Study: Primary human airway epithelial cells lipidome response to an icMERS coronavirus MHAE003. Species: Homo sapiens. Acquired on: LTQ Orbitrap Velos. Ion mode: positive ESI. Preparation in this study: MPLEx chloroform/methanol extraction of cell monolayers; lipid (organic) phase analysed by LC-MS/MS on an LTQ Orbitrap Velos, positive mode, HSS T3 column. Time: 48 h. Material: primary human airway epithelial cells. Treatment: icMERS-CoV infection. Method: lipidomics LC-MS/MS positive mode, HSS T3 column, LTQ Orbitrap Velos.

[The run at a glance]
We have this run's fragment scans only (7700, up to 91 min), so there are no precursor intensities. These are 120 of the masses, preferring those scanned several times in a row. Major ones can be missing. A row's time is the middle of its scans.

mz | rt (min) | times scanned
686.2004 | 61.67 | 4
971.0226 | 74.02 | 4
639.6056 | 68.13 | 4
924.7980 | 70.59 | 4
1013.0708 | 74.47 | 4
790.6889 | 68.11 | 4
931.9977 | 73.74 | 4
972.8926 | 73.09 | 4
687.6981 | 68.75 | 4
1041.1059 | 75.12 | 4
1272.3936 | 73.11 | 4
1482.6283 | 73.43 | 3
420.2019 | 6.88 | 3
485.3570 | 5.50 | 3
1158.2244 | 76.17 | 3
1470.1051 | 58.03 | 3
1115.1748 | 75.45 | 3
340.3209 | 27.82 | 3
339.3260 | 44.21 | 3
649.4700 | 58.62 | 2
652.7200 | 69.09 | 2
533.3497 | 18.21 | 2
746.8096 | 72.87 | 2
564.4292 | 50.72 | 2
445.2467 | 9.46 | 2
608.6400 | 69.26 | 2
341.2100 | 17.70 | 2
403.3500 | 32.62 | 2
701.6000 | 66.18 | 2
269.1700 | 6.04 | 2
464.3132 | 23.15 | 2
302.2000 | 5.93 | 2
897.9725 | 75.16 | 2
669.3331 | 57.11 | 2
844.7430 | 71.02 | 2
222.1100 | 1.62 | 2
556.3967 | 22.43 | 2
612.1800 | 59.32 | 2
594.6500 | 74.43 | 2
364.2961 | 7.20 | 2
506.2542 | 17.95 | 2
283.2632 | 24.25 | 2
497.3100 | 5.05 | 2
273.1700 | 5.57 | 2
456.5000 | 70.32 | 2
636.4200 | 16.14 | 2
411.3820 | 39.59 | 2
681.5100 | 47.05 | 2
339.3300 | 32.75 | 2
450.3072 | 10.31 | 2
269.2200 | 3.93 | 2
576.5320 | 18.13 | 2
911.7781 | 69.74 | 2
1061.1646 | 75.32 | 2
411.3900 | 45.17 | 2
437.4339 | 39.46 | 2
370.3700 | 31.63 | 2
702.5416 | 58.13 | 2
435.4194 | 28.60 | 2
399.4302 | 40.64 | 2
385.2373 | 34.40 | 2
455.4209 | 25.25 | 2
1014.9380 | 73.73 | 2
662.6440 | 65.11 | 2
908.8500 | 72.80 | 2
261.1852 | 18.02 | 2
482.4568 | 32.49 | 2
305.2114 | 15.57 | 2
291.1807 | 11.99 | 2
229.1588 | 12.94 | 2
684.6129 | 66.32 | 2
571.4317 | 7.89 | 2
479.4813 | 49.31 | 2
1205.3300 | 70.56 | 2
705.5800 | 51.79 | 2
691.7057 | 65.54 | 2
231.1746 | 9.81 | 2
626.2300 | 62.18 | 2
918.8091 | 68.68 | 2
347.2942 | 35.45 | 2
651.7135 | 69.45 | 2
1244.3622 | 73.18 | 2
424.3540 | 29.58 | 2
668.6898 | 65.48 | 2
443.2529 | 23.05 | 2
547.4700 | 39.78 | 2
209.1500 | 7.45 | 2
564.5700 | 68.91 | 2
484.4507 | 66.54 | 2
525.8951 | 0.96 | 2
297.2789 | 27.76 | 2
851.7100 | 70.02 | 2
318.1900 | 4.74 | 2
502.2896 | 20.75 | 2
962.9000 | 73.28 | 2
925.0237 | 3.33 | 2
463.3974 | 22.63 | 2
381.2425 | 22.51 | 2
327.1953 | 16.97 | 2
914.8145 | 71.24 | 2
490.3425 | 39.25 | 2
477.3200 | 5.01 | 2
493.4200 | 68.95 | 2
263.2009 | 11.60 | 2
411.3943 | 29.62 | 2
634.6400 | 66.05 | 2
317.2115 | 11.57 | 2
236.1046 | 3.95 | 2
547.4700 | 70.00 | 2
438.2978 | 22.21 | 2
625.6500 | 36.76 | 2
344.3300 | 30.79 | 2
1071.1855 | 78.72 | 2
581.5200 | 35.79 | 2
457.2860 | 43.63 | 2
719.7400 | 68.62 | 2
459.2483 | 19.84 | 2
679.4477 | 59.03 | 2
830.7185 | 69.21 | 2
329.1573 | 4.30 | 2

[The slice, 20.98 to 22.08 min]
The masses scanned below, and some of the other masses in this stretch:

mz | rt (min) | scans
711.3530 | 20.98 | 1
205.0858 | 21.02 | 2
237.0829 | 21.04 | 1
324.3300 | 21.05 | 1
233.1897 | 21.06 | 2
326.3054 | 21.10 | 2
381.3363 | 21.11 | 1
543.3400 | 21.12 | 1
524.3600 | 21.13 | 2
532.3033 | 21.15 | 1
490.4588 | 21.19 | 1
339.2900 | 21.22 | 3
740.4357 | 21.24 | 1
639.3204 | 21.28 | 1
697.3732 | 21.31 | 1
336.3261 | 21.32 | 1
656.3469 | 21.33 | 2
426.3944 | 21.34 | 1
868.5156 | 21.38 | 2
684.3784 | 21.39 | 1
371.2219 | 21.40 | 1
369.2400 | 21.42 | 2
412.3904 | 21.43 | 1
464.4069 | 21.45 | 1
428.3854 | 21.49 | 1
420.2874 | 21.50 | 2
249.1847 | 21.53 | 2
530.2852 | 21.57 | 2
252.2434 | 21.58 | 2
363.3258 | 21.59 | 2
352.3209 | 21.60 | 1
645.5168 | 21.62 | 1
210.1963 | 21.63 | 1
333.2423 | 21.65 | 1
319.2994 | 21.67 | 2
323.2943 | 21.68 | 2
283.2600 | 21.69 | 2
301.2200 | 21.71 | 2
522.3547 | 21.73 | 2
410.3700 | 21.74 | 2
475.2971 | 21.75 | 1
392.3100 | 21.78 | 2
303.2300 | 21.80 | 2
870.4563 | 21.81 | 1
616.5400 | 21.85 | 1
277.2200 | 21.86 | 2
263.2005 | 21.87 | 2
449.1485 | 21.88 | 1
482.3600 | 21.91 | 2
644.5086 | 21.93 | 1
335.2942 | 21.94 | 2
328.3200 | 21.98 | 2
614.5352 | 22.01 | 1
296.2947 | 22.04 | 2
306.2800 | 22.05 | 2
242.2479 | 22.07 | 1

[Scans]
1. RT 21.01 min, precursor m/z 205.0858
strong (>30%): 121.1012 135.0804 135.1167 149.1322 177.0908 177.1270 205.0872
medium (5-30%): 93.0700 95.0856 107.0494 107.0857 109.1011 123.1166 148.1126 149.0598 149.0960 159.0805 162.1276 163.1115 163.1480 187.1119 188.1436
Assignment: The ion is C12H13O3+. (p = 0.94).
Annotated peaks: 205.0872 = C12H13O3+ precursor | 177.0908 = C11H13O2+ (CO lost) | 159.0805 = C11H11O+ (CH2O2 lost) | 149.0960 = C10H13O+ (C2O2 lost) | 149.0598 = C9H9O2+ (C3H4O lost) | 135.0804 = C9H11O+ (C3H2O2 lost) | 121.1012 = C9H13+ (C3O3 lost) | 107.0857 = C8H11+ (C4H2O3 lost) | 107.0494 = C7H7O+ (C5H6O2 lost) | 93.0700 = C7H9+

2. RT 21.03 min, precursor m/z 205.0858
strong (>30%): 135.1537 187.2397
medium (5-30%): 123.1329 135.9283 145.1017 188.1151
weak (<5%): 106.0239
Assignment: The ion is C12H13O3+. A better scan would help confirm this. Much of the strong signal is not assigned to this ion.

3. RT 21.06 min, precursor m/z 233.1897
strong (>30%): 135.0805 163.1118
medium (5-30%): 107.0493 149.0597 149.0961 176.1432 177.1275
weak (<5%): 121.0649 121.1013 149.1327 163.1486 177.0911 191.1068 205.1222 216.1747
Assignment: The ion is C16H25O+. (p = 1.00).
Annotated peaks: 177.1275 = C12H17O+ (C4H8 lost) | 163.1118 = C11H15O+ (C5H10 lost) | 149.0961 = C10H13O+ (C6H12 lost) | 135.0805 = C9H11O+ (C7H14 lost) | 107.0493 = C7H7O+
Possible structures for C16H24O [M+H]+ (probability): 6-ethoxy-1,1,4,4-tetramethyl-2,3-dihydronaphthalene, CCOc1ccc2c(c1)C(C)(C)CCC2(C)C (0.06) | 3-ethyl-5,5,8,8-tetramethyl-6,7-dihydronaphthalen-2-ol, CCc1cc2c(cc1O)C(C)(C)CCC2(C)C (0.05) | not listed (0.89)

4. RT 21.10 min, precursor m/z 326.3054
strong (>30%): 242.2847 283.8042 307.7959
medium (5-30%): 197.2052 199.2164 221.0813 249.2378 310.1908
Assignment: The ion is C20H40NO2+. Much of the strong signal is not assigned to this ion.

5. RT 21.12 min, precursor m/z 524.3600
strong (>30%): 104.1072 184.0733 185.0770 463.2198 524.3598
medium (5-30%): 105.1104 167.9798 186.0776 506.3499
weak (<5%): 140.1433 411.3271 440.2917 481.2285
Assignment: Precursor loses H2O to 506.3499. Small ions: 104.1072 C5H14NO+. Often a marker: 104.1072 (choline); isomers are possible.

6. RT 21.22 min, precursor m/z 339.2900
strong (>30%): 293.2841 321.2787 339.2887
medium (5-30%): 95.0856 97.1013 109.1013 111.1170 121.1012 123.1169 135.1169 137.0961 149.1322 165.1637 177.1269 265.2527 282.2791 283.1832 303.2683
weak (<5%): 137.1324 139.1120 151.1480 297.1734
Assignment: The ion is C21H39O3+. (p = 1.00).
Annotated peaks: 339.2887 = C21H39O3+ precursor | 321.2787 = C21H37O2+ (H2O lost) | 303.2683 = C21H35O+ (2 H2O lost) | 293.2841 = C20H37O+ (CH2O2 lost) | 265.2527 = C18H33O+ (C3H6O2 lost) | 177.1269 = C12H17O+ | 165.1637 = C12H21+ | 151.1480 = C11H19+ | 149.1322 = C11H17+ | 139.1120 = C9H15O+ | 137.1324 = C10H17+ | 137.0961 = C9H13O+ | 135.1169 = C10H15+ | 123.1169 = C9H15+ | 121.1012 = C9H13+ | 111.1170 = C8H15+ | 109.1013 = C8H13+ | 97.1013 = C7H13+ | 95.0856 = C7H11+

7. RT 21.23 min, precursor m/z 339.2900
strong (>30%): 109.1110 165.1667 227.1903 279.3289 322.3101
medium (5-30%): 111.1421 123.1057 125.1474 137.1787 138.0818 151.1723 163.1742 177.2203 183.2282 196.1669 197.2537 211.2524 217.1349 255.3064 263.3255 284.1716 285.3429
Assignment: The ion is C21H39O3+. A better scan would help confirm this. Much of the strong signal is not assigned to this ion.

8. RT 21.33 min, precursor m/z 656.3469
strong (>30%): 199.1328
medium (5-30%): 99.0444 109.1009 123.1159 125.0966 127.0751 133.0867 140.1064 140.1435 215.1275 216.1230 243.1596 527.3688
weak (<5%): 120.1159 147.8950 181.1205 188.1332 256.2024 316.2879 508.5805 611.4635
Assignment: Small ions: 140.1435 C9H18N+, 133.0867 C6H13O3+, 109.1009 C8H13+.

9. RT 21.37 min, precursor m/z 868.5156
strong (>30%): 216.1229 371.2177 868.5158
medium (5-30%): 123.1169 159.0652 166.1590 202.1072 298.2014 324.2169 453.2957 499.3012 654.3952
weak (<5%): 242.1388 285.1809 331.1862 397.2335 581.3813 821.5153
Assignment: Small ions: 166.1590 C11H20N+, 123.1169 C9H15+.

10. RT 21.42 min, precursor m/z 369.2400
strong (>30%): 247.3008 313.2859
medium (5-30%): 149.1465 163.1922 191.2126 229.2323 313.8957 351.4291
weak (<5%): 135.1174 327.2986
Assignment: The ion is C24H33O3+. A better scan would help confirm this. Much of the strong signal is not assigned to this ion.

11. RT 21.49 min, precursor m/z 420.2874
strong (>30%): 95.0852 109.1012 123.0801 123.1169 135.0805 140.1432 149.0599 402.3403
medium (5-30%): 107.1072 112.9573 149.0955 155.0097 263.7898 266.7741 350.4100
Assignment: Small ions: 140.1432 C9H18N+, 123.1169 C9H15+, 109.1012 C8H13+, 95.0852 C7H11+.

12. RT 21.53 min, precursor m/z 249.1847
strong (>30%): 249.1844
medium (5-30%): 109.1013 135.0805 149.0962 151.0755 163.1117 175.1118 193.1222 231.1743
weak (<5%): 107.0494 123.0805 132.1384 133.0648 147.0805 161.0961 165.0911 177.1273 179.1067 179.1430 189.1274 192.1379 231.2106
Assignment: Likely formula C16H24O2 ([M+H]+, ion C16H25O2+). (p = 0.97).
Annotated peaks: 249.1844 = C16H25O2+ precursor | 231.1743 = C16H23O+ (H2O lost) | 193.1222 = C12H17O2+ (C4H8 lost) | 189.1274 = C13H17O+ (C3H8O lost) | 179.1430 = C12H19O+ (C4H6O lost) | 179.1067 = C11H15O2+ (C5H10 lost) | 177.1273 = C12H17O+ (C4H8O lost) | 175.1118 = C12H15O+ (C4H10O lost) | 165.0911 = C10H13O2+ (C6H12 lost) | 163.1117 = C11H15O+ (C5H10O lost) | 161.0961 = C11H13O+ (C5H12O lost) | 151.0755 = C9H11O2+ (C7H14 lost) | 149.0962 = C10H13O+ | 147.0805 = C10H11O+ | 135.0805 = C9H11O+ | 133.0648 = C9H9O+ | 123.0805 = C8H11O+ | 109.1013 = C8H13+ | 107.0494 = C7H7O+

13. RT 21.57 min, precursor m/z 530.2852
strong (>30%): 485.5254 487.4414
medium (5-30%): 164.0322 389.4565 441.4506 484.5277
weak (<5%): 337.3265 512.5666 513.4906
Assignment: The ion is C24H46NNaO8P+. A better scan would help confirm this. Much of the strong signal is not assigned to this ion.

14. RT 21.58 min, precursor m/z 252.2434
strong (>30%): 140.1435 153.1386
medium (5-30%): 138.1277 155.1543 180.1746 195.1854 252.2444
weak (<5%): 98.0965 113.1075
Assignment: Likely formula C15H29N3 ([M+H]+, ion C15H30N3+). (p = 0.98).
Annotated peaks: 252.2444 = C15H30N3+ precursor | 195.1854 = C12H23N2+ (C3H7N lost) | 180.1746 = C12H22N+ (C3H8N2 lost) | 155.1543 = C9H19N2+ (C6H11N lost) | 153.1386 = C9H17N2+ (C6H13N lost) | 140.1435 = C9H18N+ | 138.1277 = C9H16N+ | 98.0965 = C6H12N+

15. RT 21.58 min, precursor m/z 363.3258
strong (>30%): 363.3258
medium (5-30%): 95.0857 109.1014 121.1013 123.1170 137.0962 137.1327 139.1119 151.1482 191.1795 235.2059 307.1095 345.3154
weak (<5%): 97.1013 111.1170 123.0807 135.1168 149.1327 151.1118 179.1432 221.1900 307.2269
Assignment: Best ion formula, uncertain: C24H43O2+. (p = 0.81).
Annotated peaks: 363.3258 = C24H43O2+ precursor | 345.3154 = C24H41O+ (H2O lost) | 235.2059 = C16H27O+ | 221.1900 = C15H25O+ | 191.1795 = C14H23+ | 179.1432 = C12H19O+ | 151.1482 = C11H19+ | 151.1118 = C10H15O+ | 149.1327 = C11H17+ | 139.1119 = C9H15O+ | 137.1327 = C10H17+ | 137.0962 = C9H13O+ | 135.1168 = C10H15+ | 123.1170 = C9H15+ | 123.0807 = C8H11O+ | 121.1013 = C9H13+ | 111.1170 = C8H15+ | 109.1014 = C8H13+ | 97.1013 = C7H13+ | 95.0857 = C7H11+

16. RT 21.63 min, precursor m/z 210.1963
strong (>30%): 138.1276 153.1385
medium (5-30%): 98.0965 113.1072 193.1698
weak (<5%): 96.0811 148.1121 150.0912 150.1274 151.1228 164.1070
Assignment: Likely formula C12H23N3 ([M+H]+, ion C12H24N3+). (p = 0.85).
Annotated peaks: 193.1698 = C12H21N2+ (NH3 lost) | 153.1385 = C9H17N2+ (C3H7N lost) | 138.1276 = C9H16N+ (C3H8N2 lost) | 113.1072 = C6H13N2+ (C6H11N lost) | 98.0965 = C6H12N+ | 96.0811 = C6H10N+

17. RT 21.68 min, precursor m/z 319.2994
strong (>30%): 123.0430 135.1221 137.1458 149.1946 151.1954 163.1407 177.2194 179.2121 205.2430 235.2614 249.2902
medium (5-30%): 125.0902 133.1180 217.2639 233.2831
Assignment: The ion is C22H39O+. A better scan would help confirm this. Much of the strong signal is not assigned to this ion.

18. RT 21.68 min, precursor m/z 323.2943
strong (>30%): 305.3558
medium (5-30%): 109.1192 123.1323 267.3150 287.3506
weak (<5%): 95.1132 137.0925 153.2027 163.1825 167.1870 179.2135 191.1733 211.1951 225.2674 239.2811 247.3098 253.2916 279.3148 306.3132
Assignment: The ion is C21H39O2+. A better scan would help confirm this. Much of the strong signal is not assigned to this ion.

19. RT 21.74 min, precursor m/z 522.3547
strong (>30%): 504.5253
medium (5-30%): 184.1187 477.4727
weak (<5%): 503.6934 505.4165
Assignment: The ion is C26H53NO7P+. A better scan would help confirm this. Much of the strong signal is not assigned to this ion.

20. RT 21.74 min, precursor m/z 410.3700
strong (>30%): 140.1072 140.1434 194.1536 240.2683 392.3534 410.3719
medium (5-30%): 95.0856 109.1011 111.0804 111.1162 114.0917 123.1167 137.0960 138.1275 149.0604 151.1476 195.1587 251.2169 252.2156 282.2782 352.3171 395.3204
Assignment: Small ions: 140.1434 C9H18N+, 138.1275 C9H16N+, 123.1167 C9H15+, 111.1162 C8H15+, 109.1011 C8H13+, 95.0856 C7H11+.

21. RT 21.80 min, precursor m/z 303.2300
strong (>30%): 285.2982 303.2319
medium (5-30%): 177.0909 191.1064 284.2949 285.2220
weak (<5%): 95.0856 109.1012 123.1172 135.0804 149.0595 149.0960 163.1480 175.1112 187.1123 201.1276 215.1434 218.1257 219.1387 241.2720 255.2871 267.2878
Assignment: Best ion formula, uncertain: C20H31O2+.

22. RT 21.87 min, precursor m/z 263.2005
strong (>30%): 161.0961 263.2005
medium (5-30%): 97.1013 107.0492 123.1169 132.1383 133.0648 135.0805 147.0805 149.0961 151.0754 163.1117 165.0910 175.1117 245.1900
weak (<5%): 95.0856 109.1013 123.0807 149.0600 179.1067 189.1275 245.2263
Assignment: Likely formula C17H26O2 ([M+H]+, ion C17H27O2+). (p = 0.73).
Annotated peaks: 263.2005 = C17H27O2+ precursor | 245.1900 = C17H25O+ (H2O lost) | 189.1275 = C13H17O+ (C4H10O lost) | 179.1067 = C11H15O2+ (C6H12 lost) | 175.1117 = C12H15O+ (C5H12O lost) | 165.0910 = C10H13O2+ (C7H14 lost) | 163.1117 = C11H15O+ | 161.0961 = C11H13O+ | 151.0754 = C9H11O2+ | 149.0961 = C10H13O+ | 149.0600 = C9H9O2+ | 147.0805 = C10H11O+ | 135.0805 = C9H11O+ | 133.0648 = C9H9O+ | 123.1169 = C9H15+ | 123.0807 = C8H11O+ | 109.1013 = C8H13+ | 107.0492 = C7H7O+ | 97.1013 = C7H13+ | 95.0856 = C7H11+

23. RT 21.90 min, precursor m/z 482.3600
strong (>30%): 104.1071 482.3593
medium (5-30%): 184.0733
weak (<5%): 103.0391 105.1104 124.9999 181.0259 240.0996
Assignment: LPC O-16:0, C24H52NO6P, [M+H]+ (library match). Ambiguous: PC O-16:0 fits too. (ether lysophosphatidylcholine).
Annotated peaks: 482.3593 = C24H53NO6P+ precursor | 240.0996 = C8H19NO5P+ | 184.0733 = C5H15NO4P+ | 181.0259 = C5H10O5P+ | 124.9999 = C2H6O4P+ | 104.1071 = C5H14NO+

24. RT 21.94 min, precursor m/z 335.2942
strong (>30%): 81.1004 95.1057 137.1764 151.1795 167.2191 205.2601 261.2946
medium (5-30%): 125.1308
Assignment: The ion is C22H39O2+. A better scan would help confirm this. Much of the strong signal is not assigned to this ion.

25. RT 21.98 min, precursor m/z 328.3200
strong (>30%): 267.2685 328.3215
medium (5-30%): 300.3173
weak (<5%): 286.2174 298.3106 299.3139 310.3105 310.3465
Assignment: The ion is C20H42NO2+. (p = 1.00).
Annotated peaks: 328.3215 = C20H42NO2+ precursor | 310.3105 = C20H40NO+ (H2O lost) | 267.2685 = C18H35O+ (C2H7NO lost)

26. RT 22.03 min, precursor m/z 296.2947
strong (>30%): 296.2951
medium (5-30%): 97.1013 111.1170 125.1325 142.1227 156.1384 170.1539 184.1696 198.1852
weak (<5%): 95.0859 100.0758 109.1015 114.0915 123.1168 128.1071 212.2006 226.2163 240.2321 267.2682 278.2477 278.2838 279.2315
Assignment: Likely formula C19H37NO ([M+H]+, ion C19H38NO+). (p = 0.96).
Annotated peaks: 296.2951 = C19H38NO+ precursor | 278.2838 = C19H36N+ (H2O lost) | 267.2682 = C18H35O+ (CH3N lost) | 240.2321 = C15H30NO+ (C4H8 lost) | 226.2163 = C14H28NO+ (C5H10 lost) | 212.2006 = C13H26NO+ (C6H12 lost) | 198.1852 = C12H24NO+ (C7H14 lost) | 184.1696 = C11H22NO+ | 170.1539 = C10H20NO+ | 156.1384 = C9H18NO+ | 142.1227 = C8H16NO+ | 128.1071 = C7H14NO+ | 125.1325 = C9H17+ | 123.1168 = C9H15+ | 114.0915 = C6H12NO+ | 111.1170 = C8H15+ | 109.1015 = C8H13+ | 100.0758 = C5H10NO+ | 97.1013 = C7H13+ | 95.0859 = C7H11+

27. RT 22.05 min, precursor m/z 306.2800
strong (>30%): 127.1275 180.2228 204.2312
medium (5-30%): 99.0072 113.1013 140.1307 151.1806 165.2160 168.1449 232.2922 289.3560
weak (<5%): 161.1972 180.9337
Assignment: The ion is C20H36NO+. A better scan would help confirm this. Much of the strong signal is not assigned to this ion.

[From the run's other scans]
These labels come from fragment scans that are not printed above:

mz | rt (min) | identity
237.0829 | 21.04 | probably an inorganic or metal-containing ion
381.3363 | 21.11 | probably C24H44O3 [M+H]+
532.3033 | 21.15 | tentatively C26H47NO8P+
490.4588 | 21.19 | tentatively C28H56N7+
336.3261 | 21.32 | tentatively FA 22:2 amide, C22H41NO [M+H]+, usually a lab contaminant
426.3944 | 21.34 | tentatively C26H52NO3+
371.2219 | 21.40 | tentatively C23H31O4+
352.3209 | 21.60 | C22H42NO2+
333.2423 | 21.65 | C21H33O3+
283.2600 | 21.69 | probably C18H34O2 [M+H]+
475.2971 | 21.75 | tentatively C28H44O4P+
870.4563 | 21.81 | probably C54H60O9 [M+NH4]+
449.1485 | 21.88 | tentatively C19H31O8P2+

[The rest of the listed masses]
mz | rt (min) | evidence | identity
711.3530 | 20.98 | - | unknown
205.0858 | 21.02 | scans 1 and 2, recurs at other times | C12H13O3+ (perhaps background, or a peak's tail)
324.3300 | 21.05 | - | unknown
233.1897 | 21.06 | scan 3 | C16H25O+
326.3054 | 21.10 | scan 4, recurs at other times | probably C20H40NO2+ (the spectrum may be mixed) (perhaps background, or a peak's tail)
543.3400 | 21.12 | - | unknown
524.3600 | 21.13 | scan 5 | unknown
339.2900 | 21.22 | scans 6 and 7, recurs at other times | C21H39O3+ (perhaps background, or a peak's tail)
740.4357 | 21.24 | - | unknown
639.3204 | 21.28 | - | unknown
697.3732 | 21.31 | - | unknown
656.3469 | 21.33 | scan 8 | unknown
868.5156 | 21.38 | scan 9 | unknown
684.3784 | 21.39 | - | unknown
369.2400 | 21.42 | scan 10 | probably C24H33O3+ (the spectrum may be mixed)
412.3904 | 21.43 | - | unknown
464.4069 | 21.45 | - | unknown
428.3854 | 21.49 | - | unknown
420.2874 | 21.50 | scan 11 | unknown
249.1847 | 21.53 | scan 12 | probably C16H24O2 [M+H]+
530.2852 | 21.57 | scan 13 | probably C24H46NNaO8P+ (the spectrum may be mixed)
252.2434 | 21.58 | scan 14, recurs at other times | probably C15H29N3 [M+H]+ (perhaps background, or a peak's tail)
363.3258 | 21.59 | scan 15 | tentatively C24H43O2+
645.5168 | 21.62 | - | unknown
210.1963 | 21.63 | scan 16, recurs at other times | probably C12H23N3 [M+H]+ (perhaps background, or a peak's tail)
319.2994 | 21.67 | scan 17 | probably C22H39O+ (the spectrum may be mixed)
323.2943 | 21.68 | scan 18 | probably C21H39O2+ (the spectrum may be mixed)
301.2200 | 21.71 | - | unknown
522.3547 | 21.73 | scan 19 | probably C26H53NO7P+ (the spectrum may be mixed)
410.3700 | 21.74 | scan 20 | unknown
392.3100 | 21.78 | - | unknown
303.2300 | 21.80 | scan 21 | tentatively C20H31O2+
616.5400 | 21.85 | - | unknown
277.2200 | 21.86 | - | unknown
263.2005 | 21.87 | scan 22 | probably C17H26O2 [M+H]+
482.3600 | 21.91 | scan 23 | putatively LPC O-16:0 or an isomer, C24H52NO6P [M+H]+
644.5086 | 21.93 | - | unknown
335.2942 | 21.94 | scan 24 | probably C22H39O2+ (the spectrum may be mixed)
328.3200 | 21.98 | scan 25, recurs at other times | C20H42NO2+ (perhaps background, or a peak's tail)
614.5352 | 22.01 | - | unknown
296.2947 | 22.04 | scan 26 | probably C19H37NO [M+H]+
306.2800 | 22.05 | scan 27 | probably C20H36NO+ (the spectrum may be mixed)
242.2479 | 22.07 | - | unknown